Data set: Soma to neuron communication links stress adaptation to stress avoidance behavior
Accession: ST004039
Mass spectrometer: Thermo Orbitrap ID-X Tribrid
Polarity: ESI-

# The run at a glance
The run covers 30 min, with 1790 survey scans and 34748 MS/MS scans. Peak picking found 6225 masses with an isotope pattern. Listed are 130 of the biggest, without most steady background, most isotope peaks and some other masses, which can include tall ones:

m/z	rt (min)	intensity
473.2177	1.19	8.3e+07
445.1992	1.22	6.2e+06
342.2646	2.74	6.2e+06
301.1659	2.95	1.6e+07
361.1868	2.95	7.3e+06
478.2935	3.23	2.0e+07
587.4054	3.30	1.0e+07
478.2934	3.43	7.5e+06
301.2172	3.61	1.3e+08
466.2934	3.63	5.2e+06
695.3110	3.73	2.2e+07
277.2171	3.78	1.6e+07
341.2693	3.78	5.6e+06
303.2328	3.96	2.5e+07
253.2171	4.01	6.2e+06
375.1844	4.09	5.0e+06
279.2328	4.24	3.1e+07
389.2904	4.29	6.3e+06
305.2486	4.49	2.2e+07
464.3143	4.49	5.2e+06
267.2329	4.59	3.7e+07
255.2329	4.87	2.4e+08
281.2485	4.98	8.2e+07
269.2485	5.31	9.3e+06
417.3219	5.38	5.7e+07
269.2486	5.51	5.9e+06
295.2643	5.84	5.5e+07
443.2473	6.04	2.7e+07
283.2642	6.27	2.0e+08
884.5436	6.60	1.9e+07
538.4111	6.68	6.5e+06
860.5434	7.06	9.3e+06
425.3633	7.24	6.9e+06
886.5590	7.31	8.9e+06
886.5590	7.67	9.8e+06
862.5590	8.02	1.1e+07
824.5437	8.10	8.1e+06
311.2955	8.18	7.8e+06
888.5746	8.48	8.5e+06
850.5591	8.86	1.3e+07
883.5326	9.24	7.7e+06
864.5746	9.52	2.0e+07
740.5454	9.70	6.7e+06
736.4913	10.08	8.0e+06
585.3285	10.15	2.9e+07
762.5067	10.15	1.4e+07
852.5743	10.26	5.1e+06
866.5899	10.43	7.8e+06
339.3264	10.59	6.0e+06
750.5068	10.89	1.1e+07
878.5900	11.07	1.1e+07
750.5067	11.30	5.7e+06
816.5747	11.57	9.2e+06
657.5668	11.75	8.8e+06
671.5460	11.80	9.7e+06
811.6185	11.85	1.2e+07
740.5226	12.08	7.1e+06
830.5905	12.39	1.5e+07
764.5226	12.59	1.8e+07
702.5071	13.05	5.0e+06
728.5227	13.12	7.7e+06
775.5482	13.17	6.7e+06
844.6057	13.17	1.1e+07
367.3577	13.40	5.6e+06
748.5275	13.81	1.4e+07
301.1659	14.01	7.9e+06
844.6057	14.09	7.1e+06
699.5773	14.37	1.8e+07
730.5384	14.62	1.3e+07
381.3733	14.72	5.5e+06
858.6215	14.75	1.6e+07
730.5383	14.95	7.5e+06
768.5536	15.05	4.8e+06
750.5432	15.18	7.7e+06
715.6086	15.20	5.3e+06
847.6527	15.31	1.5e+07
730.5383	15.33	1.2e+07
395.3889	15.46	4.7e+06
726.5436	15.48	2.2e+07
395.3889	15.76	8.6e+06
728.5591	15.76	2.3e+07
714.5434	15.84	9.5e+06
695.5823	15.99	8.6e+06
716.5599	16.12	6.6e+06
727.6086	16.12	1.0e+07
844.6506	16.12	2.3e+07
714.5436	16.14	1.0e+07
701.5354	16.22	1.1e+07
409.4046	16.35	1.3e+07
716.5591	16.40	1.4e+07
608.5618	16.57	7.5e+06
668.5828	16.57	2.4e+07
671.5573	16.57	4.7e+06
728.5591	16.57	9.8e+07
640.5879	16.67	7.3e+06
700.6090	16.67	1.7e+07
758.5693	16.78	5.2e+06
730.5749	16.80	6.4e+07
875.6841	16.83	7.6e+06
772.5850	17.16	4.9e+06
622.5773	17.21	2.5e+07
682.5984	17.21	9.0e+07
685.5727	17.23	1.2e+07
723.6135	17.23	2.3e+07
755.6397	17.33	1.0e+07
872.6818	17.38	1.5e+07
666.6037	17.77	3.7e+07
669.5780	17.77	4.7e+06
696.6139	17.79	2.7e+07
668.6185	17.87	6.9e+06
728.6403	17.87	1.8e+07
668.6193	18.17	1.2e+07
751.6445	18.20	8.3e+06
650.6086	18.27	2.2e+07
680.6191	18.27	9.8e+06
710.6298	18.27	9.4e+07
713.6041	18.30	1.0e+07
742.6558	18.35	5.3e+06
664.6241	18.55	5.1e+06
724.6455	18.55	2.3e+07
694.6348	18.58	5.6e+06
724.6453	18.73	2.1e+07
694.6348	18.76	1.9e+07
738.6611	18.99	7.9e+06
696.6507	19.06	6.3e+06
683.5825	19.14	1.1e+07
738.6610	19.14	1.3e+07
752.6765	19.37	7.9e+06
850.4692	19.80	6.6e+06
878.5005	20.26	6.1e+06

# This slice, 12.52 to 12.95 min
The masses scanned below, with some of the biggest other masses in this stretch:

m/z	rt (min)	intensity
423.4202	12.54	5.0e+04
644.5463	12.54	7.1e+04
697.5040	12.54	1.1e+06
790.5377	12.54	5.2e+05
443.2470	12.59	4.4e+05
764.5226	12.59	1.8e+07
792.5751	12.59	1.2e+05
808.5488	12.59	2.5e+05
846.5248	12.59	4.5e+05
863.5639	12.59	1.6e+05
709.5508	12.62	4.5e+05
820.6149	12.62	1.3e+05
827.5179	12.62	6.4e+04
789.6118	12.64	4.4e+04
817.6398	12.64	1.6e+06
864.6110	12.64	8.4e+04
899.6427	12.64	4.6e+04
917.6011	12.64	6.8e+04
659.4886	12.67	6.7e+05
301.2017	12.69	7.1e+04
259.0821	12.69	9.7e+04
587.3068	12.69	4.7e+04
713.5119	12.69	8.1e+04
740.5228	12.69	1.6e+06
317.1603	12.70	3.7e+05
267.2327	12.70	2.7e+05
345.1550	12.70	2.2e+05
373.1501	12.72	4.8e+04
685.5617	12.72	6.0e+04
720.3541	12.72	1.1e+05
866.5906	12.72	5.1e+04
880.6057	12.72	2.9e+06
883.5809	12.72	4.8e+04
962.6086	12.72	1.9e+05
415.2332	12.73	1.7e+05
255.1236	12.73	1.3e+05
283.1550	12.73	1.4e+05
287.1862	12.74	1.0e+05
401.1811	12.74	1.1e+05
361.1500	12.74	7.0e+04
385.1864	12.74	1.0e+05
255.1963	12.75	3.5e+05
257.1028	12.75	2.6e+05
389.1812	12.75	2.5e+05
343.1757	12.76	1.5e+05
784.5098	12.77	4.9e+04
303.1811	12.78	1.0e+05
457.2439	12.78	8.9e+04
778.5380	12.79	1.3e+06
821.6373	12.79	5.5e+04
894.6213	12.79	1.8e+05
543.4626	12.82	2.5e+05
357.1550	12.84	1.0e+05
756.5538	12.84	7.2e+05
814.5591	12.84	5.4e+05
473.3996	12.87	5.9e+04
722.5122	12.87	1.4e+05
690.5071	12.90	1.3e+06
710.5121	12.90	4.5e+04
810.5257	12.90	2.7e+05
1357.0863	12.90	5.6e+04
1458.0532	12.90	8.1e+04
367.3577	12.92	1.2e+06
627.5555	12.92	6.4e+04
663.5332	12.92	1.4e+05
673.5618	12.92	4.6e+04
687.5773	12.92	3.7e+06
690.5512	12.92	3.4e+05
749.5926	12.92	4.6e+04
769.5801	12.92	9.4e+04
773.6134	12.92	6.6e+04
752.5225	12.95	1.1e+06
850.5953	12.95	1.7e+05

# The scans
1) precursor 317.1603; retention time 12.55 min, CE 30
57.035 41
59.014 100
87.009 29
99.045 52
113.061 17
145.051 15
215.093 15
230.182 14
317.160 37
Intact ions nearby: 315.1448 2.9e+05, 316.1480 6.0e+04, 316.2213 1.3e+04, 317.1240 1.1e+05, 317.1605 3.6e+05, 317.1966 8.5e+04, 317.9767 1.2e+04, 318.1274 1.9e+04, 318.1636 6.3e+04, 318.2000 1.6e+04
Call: Ion formula C15H25O7-; adduct and structure open. Estimated probability 0.92.
Assigned peaks: 317.160: C15H25O7- (precursor) | 215.093: C10H15O5- loss of C5H10O2 | 145.051: C6H9O4- loss of C9H16O3 | 113.061: C6H9O2- | 99.045: C5H7O2- | 87.009: C3H3O3- | 59.014: C2H3O2- | 57.035: C3H5O-

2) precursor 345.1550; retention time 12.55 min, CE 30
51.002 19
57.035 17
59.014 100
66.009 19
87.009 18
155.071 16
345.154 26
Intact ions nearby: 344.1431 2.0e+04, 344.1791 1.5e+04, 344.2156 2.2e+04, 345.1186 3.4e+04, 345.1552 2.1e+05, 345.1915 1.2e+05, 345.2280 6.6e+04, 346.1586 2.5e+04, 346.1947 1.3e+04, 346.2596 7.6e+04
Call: Ion formula C16H25O8-; adduct and structure open. Estimated probability 0.97.
Assigned peaks: 345.154: C16H25O8- (precursor) | 155.071: C8H11O3- loss of C8H14O5 | 87.009: C3H3O3- | 59.014: C2H3O2- | 57.035: C3H5O-

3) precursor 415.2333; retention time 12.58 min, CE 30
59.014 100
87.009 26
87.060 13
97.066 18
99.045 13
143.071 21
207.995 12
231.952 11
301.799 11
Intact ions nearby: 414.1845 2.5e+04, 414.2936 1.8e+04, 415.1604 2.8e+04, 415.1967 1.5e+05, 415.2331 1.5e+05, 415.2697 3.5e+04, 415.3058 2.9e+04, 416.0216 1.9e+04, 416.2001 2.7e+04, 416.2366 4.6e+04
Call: Ion formula C21H35O8-; adduct and structure open. Estimated probability 0.98.
Assigned peaks: 143.071: C7H11O3- | 99.045: C5H7O2- | 97.066: C6H9O- | 87.009: C3H3O3- | 59.014: C2H3O2-

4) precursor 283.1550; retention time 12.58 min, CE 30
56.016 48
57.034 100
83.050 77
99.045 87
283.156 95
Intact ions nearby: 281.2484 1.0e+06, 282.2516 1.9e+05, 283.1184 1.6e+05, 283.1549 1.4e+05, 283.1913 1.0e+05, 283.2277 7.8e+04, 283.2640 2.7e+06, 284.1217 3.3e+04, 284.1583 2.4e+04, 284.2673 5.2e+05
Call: Ion formula C15H23O5-; adduct and structure open. Estimated probability 0.94.
Assigned peaks: 283.156: C15H23O5- (precursor) | 99.045: C5H7O2- loss of C10H16O3 | 83.050: C5H7O- | 57.034: C3H5O-

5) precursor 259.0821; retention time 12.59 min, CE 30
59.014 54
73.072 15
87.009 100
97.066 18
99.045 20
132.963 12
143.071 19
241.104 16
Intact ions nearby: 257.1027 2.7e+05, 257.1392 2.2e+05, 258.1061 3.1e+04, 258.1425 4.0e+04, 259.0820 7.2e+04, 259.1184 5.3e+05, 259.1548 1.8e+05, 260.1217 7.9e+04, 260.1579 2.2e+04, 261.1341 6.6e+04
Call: Ion formula C11H15O7-; adduct and structure open. Estimated probability 0.99.
Assigned peaks: 143.071: C7H11O3- loss of C4H4O4 | 99.045: C5H7O2- loss of C6H8O5 | 97.066: C6H9O- loss of C5H6O6 | 87.009: C3H3O3- loss of C8H12O4 | 59.014: C2H3O2-

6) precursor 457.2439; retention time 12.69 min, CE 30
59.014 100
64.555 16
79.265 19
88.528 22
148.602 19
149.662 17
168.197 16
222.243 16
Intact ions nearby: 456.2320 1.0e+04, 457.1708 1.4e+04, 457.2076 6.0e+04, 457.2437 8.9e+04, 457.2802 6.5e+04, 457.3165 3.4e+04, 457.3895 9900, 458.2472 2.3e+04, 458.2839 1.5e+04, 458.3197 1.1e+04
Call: Tentative composition C23H37O9-. A better scan would help confirm this. Some main peaks are unassigned, so the spectrum may be mixed. The spectrum may be mixed.

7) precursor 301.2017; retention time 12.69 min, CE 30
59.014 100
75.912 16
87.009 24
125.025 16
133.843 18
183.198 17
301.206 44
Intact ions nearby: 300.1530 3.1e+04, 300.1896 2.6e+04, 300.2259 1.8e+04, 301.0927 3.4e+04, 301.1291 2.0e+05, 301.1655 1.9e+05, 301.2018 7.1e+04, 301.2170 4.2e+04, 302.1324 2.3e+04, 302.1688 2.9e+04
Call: Tentative composition C16H29O5-. Estimated probability 0.79. The spectrum may be mixed.
Assigned peaks: 125.025: C6H5O3- | 87.009: C3H3O3- | 59.014: C2H3O2-

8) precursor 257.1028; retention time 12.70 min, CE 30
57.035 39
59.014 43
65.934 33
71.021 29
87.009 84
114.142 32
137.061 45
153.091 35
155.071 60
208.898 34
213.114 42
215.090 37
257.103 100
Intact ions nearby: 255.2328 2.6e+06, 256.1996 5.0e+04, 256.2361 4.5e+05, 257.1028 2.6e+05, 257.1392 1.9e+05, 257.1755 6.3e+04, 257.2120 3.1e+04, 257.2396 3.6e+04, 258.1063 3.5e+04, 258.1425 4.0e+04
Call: Tentative composition C12H17O6-. Estimated probability 0.85. The spectrum may be mixed.
Assigned peaks: 257.103: C12H17O6- (precursor) | 213.114: C11H17O4- loss of CO2 | 155.071: C8H11O3- loss of C4H6O3 | 153.091: C9H13O2- loss of C3H4O4 | 137.061: C8H9O2- loss of C4H8O4 | 87.009: C3H3O3- loss of C9H14O3 | 59.014: C2H3O2- loss of C10H14O4 | 57.035: C3H5O-

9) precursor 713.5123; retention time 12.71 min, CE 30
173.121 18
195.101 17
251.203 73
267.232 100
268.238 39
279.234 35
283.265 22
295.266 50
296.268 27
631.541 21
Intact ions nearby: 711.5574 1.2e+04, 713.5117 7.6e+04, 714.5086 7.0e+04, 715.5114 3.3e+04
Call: Tentative composition C40H74O8P-.

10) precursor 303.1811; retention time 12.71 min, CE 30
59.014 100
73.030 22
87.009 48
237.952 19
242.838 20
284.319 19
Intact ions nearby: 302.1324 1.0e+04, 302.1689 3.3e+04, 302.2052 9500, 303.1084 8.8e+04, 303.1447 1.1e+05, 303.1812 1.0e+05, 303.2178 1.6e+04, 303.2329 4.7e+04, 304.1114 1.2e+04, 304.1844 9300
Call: Tentative composition C15H27O6-. Estimated probability 0.71. The spectrum may be mixed.
Assigned peaks: 87.009: C3H3O3- | 73.030: C3H5O2- | 59.014: C2H3O2-

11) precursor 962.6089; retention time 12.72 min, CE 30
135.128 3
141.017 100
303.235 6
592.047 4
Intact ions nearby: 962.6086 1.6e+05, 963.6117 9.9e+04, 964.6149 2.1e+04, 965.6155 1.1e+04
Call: Tentative composition C51H90NNaO12P-. This ion alone may not settle the call. Estimated probability 0.62.
Assigned peaks: 141.017: C4H6NaO4-

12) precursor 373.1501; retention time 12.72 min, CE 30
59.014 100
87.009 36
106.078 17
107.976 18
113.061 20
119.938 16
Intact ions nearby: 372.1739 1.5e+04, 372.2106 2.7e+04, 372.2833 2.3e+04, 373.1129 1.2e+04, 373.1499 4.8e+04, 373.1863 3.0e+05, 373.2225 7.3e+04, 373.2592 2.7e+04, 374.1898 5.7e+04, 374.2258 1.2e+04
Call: Ion formula C17H25O9-; adduct and structure open. A better scan would help confirm this. Estimated probability 0.91. The spectrum may be mixed.
Assigned peaks: 113.061: C6H9O2- | 106.078: C8H10-• | 87.009: C3H3O3- | 59.014: C2H3O2-

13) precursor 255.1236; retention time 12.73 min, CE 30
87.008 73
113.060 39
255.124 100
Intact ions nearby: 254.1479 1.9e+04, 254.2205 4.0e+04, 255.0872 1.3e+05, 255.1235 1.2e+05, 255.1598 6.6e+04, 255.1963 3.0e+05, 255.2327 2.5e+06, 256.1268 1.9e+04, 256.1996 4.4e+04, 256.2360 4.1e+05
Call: Ion formula C13H19O5-; adduct and structure open. A better scan would help confirm this. Estimated probability 0.93. The spectrum may be mixed.
Ranked candidates for C13H20O5 [M-H]-: Tricladic acid A, C=C(C(=O)O)C(=CCCCCCC(C)O)C(=O)O (0.04) | Tricladic acid C, C=C(C(=O)O)C(=CCCCCCCCO)C(=O)O (0.04) | Tricladic acid B, C=C(C(=O)O)C(=CCCCCC(O)CC)C(=O)O (0.04) | other (0.88)
Assigned peaks: 255.124: C13H19O5- (precursor) | 113.060: C6H9O2- loss of C7H10O3 | 87.008: C3H3O3- loss of C10H16O2

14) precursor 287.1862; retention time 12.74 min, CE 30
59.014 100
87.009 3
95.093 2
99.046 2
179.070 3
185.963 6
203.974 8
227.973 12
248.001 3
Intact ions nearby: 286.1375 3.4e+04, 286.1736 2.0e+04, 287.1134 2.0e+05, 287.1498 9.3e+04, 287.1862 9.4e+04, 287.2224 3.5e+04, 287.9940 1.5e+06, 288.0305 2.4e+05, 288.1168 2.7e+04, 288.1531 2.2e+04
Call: Tentative composition C15H27O5-. This ion alone may not settle the call. Estimated probability 0.89. The spectrum may be mixed.
Assigned peaks: 59.014: C2H3O2-

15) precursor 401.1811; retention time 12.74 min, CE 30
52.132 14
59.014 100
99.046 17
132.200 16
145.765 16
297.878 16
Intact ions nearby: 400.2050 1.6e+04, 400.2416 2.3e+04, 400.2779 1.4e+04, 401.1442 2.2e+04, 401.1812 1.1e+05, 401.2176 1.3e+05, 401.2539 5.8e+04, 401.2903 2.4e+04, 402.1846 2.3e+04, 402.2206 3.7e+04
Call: Ion formula C19H29O9-; adduct and structure open. Estimated probability 0.98. The spectrum may be mixed.
Assigned peaks: 99.046: C5H7O2- | 59.014: C2H3O2-

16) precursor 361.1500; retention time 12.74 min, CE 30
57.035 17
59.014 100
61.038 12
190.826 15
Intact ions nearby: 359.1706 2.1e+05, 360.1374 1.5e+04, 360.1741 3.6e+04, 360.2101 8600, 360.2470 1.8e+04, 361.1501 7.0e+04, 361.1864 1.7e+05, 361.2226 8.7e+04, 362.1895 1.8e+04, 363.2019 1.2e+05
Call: Tentative composition C16H25O9-. Estimated probability 0.85. The spectrum may be mixed.
Assigned peaks: 59.014: C2H3O2- | 57.035: C3H5O-

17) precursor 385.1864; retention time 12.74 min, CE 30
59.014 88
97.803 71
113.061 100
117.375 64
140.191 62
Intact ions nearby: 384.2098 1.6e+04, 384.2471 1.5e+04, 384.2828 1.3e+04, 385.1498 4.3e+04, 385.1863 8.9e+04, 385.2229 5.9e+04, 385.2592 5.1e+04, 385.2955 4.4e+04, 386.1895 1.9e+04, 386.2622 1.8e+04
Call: Tentative composition C19H29O8-. A better scan would help confirm this. Some main peaks are unassigned, so the spectrum may be mixed. The spectrum may be mixed.

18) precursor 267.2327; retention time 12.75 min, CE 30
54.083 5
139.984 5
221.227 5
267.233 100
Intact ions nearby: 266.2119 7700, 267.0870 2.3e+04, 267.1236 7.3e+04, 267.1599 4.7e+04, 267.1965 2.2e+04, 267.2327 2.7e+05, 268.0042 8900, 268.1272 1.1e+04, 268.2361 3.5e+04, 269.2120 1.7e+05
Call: Tentative composition C17H31O2-. Possibly formed in the source.

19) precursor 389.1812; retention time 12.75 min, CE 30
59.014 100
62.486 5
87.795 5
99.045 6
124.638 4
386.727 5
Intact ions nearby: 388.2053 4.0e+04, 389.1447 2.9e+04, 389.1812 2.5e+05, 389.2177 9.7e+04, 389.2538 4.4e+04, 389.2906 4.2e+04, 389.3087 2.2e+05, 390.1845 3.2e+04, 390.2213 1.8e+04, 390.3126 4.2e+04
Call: Ion formula C18H29O9-; adduct and structure open. Estimated probability 0.94. The spectrum may be mixed.
Assigned peaks: 99.045: C5H7O2- | 59.014: C2H3O2-

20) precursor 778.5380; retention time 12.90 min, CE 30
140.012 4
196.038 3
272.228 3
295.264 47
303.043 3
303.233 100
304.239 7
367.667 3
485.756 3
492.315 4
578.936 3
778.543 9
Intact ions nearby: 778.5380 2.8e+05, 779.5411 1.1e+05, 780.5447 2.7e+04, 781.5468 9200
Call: Fragments are those of a phosphatidylethanolamine. Mass fits PE 19:1_20:4, C44H78NO8P, as [M-H]-.
Assigned peaks: 778.543: C44H77NO8P- (precursor) | 303.233: C20H31O2- | 295.264: C19H35O2- | 140.012: C2H7NO4P-

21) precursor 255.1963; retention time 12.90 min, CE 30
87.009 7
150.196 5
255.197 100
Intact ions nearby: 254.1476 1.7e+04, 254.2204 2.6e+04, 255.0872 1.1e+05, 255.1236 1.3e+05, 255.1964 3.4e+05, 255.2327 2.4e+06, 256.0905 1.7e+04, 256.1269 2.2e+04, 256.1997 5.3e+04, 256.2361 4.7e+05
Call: Ion formula C15H27O3-; adduct and structure open. A better scan would help confirm this. Estimated probability 0.92. The spectrum may be mixed.
Assigned peaks: 255.197: C15H27O3- (precursor) | 87.009: C3H3O3- loss of C12H24

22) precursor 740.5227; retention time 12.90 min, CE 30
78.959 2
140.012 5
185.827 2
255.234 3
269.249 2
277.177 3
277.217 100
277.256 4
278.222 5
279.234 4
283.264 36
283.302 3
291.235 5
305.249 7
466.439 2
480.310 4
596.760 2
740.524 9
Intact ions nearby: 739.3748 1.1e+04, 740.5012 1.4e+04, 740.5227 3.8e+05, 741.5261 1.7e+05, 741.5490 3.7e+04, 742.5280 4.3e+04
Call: Lipid: PE 18:0_18:3 (C41H76NO8P, [M-H]-).
Assigned peaks: 740.524: C41H75NO8P- (precursor) | 480.310: C23H47NO7P- | 305.249: C20H33O2- | 283.264: C18H35O2- | 279.234: C18H31O2- | 277.217: C18H29O2- | 140.012: C2H7NO4P-

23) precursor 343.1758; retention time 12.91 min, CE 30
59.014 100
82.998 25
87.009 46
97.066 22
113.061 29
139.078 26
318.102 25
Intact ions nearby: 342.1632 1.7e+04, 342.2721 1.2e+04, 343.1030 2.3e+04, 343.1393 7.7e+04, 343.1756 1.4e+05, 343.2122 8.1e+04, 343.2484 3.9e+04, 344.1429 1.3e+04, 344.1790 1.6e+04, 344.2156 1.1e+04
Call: Ion formula C17H27O7-; adduct and structure open. Estimated probability 0.99.
Assigned peaks: 113.061: C6H9O2- | 97.066: C6H9O- | 87.009: C3H3O3- | 59.014: C2H3O2-

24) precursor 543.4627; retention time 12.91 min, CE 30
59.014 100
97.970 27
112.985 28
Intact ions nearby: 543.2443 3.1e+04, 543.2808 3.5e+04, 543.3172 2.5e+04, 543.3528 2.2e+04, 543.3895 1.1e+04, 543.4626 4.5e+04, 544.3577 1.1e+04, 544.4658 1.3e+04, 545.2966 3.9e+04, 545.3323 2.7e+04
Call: Tentative composition C32H63O6-. A better scan would help confirm this. Estimated probability 0.70. The spectrum may be mixed.
Assigned peaks: 59.014: C2H3O2-

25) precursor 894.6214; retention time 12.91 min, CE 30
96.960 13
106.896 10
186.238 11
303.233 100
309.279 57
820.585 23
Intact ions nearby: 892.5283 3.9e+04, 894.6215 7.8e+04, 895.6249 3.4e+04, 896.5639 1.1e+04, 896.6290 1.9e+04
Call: Fragments are those of a phosphatidylcholine. Mass fits PC 20:1_20:4, C48H86NO8P, as [M+CH3COO]-. Double-bond positions are not determined.
Assigned peaks: 820.585: C47H83NO8P- loss of C3H6O2 | 309.279: C20H37O2- | 303.233: C20H31O2-

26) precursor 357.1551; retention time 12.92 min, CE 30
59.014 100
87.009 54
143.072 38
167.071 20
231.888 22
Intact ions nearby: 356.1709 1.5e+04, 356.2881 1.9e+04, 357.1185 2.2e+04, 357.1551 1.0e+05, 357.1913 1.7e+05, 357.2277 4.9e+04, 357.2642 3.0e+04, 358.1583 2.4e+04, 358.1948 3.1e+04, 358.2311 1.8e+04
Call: Ion formula C17H25O8-; adduct and structure open. Estimated probability 0.90.
Assigned peaks: 167.071: C9H11O3- loss of C8H14O5 | 143.072: C7H11O3- | 87.009: C3H3O3- | 59.014: C2H3O2-

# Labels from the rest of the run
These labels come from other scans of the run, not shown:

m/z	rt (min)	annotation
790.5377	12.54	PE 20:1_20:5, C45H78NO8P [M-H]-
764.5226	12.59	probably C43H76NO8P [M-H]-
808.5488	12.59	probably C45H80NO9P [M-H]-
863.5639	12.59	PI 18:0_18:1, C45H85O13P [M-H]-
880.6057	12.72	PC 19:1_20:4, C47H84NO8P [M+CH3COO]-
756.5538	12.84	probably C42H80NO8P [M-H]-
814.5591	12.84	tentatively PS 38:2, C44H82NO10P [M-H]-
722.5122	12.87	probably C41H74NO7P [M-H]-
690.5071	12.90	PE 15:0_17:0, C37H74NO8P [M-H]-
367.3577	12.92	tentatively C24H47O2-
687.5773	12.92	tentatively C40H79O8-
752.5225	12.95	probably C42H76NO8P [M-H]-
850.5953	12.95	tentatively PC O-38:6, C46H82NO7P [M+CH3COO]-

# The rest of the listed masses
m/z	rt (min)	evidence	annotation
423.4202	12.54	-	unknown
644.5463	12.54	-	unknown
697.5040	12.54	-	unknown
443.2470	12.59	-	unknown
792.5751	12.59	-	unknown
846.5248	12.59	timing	probably [M-H+CH3COONa]- of the molecule that gives 764.5226 (C43H76NO8P)
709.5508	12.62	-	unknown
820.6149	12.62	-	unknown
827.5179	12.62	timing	probably [M+NO3]- of the molecule that gives 764.5226 (C43H76NO8P)
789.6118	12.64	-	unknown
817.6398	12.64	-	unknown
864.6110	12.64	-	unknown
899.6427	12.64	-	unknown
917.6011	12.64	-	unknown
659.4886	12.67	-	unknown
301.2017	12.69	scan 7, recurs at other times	tentatively C16H29O5- (the spectrum may be mixed) (perhaps background, or a peak's tail)
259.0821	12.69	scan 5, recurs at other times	C11H15O7- (perhaps background, or a peak's tail)
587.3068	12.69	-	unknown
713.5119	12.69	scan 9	tentatively C40H74O8P-
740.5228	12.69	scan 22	PE 18:0_18:3, C41H76NO8P [M-H]-
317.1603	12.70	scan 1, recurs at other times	C15H25O7- (perhaps background, or a peak's tail)
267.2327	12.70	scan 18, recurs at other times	tentatively C17H31O2- (perhaps background, or a peak's tail)
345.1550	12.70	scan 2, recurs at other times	C16H25O8- (perhaps background, or a peak's tail)
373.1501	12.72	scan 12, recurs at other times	probably C17H25O9- (the spectrum may be mixed) (perhaps background, or a peak's tail)
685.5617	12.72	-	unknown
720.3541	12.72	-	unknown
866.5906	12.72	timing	probably [M+HCOO]- of the molecule that gives 880.6057 (PC 19:1_20:4)
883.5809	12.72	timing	probably [M+NO3]- of the molecule that gives 880.6057 (PC 19:1_20:4)
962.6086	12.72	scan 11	tentatively C51H90NNaO12P-
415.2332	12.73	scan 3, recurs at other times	C21H35O8- (perhaps background, or a peak's tail)
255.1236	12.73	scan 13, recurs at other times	probably C13H19O5- (the spectrum may be mixed) (perhaps background, or a peak's tail)
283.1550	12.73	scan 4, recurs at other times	C15H23O5- (perhaps background, or a peak's tail)
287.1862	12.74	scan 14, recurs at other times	tentatively C15H27O5- (the spectrum may be mixed) (perhaps background, or a peak's tail)
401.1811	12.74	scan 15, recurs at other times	C19H29O9- (the spectrum may be mixed) (perhaps background, or a peak's tail)
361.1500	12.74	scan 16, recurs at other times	tentatively C16H25O9- (the spectrum may be mixed) (perhaps background, or a peak's tail)
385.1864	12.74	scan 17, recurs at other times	tentatively C19H29O8- (the spectrum may be mixed) (perhaps background, or a peak's tail)
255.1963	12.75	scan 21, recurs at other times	probably C15H27O3- (the spectrum may be mixed) (perhaps background, or a peak's tail)
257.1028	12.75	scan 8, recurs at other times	tentatively C12H17O6- (the spectrum may be mixed) (perhaps background, or a peak's tail)
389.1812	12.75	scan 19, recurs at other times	C18H29O9- (the spectrum may be mixed) (perhaps background, or a peak's tail)
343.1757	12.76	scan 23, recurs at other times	C17H27O7- (perhaps background, or a peak's tail)
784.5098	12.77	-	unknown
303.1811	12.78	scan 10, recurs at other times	tentatively C15H27O6- (the spectrum may be mixed) (perhaps background, or a peak's tail)
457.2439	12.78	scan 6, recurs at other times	tentatively C23H37O9- (the spectrum may be mixed) (perhaps background, or a peak's tail)
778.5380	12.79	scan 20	PE 19:1_20:4, C44H78NO8P [M-H]-
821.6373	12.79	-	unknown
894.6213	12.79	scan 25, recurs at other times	PC 20:1_20:4, C48H86NO8P [M+CH3COO]- (perhaps background, or a peak's tail)
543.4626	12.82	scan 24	tentatively C32H63O6- (the spectrum may be mixed)
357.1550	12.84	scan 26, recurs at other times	C17H25O8- (perhaps background, or a peak's tail)
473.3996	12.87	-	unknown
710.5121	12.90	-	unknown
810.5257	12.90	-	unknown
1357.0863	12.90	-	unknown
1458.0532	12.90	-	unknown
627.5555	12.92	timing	probably [M-H]- of the molecule that gives 687.5773 (tentatively C38H76O6)
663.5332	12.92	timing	probably [M+Cl]- of the molecule that gives 687.5773 (tentatively C38H76O6)
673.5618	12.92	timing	probably [M+HCOO]- of the molecule that gives 687.5773 (tentatively C38H76O6)
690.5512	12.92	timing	probably [M+NO3]- of the molecule that gives 687.5773 (tentatively C38H76O6)
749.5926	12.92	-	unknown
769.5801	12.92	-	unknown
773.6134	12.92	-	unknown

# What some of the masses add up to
- At 12.59 min, 3 masses probably come from one molecule, C43H76NO8P: 764.5226 [M-H]-, 827.5179 [M+NO3]- and 846.5248 [M-H+CH3COONa]-.
- At 12.72 min, 3 masses probably come from one molecule, PC 19:1_20:4 (C47H84NO8P): 880.6057 [M+CH3COO]-, 866.5906 [M+HCOO]- and 883.5809 [M+NO3]-.
- At 12.92 min, 5 masses probably come from one molecule, C38H76O6: 687.5773 [M+CH3COO]-, 627.5555 [M-H]-, 673.5618 [M+HCOO]-, 663.5332 [M+Cl]- and 690.5512 [M+NO3]-.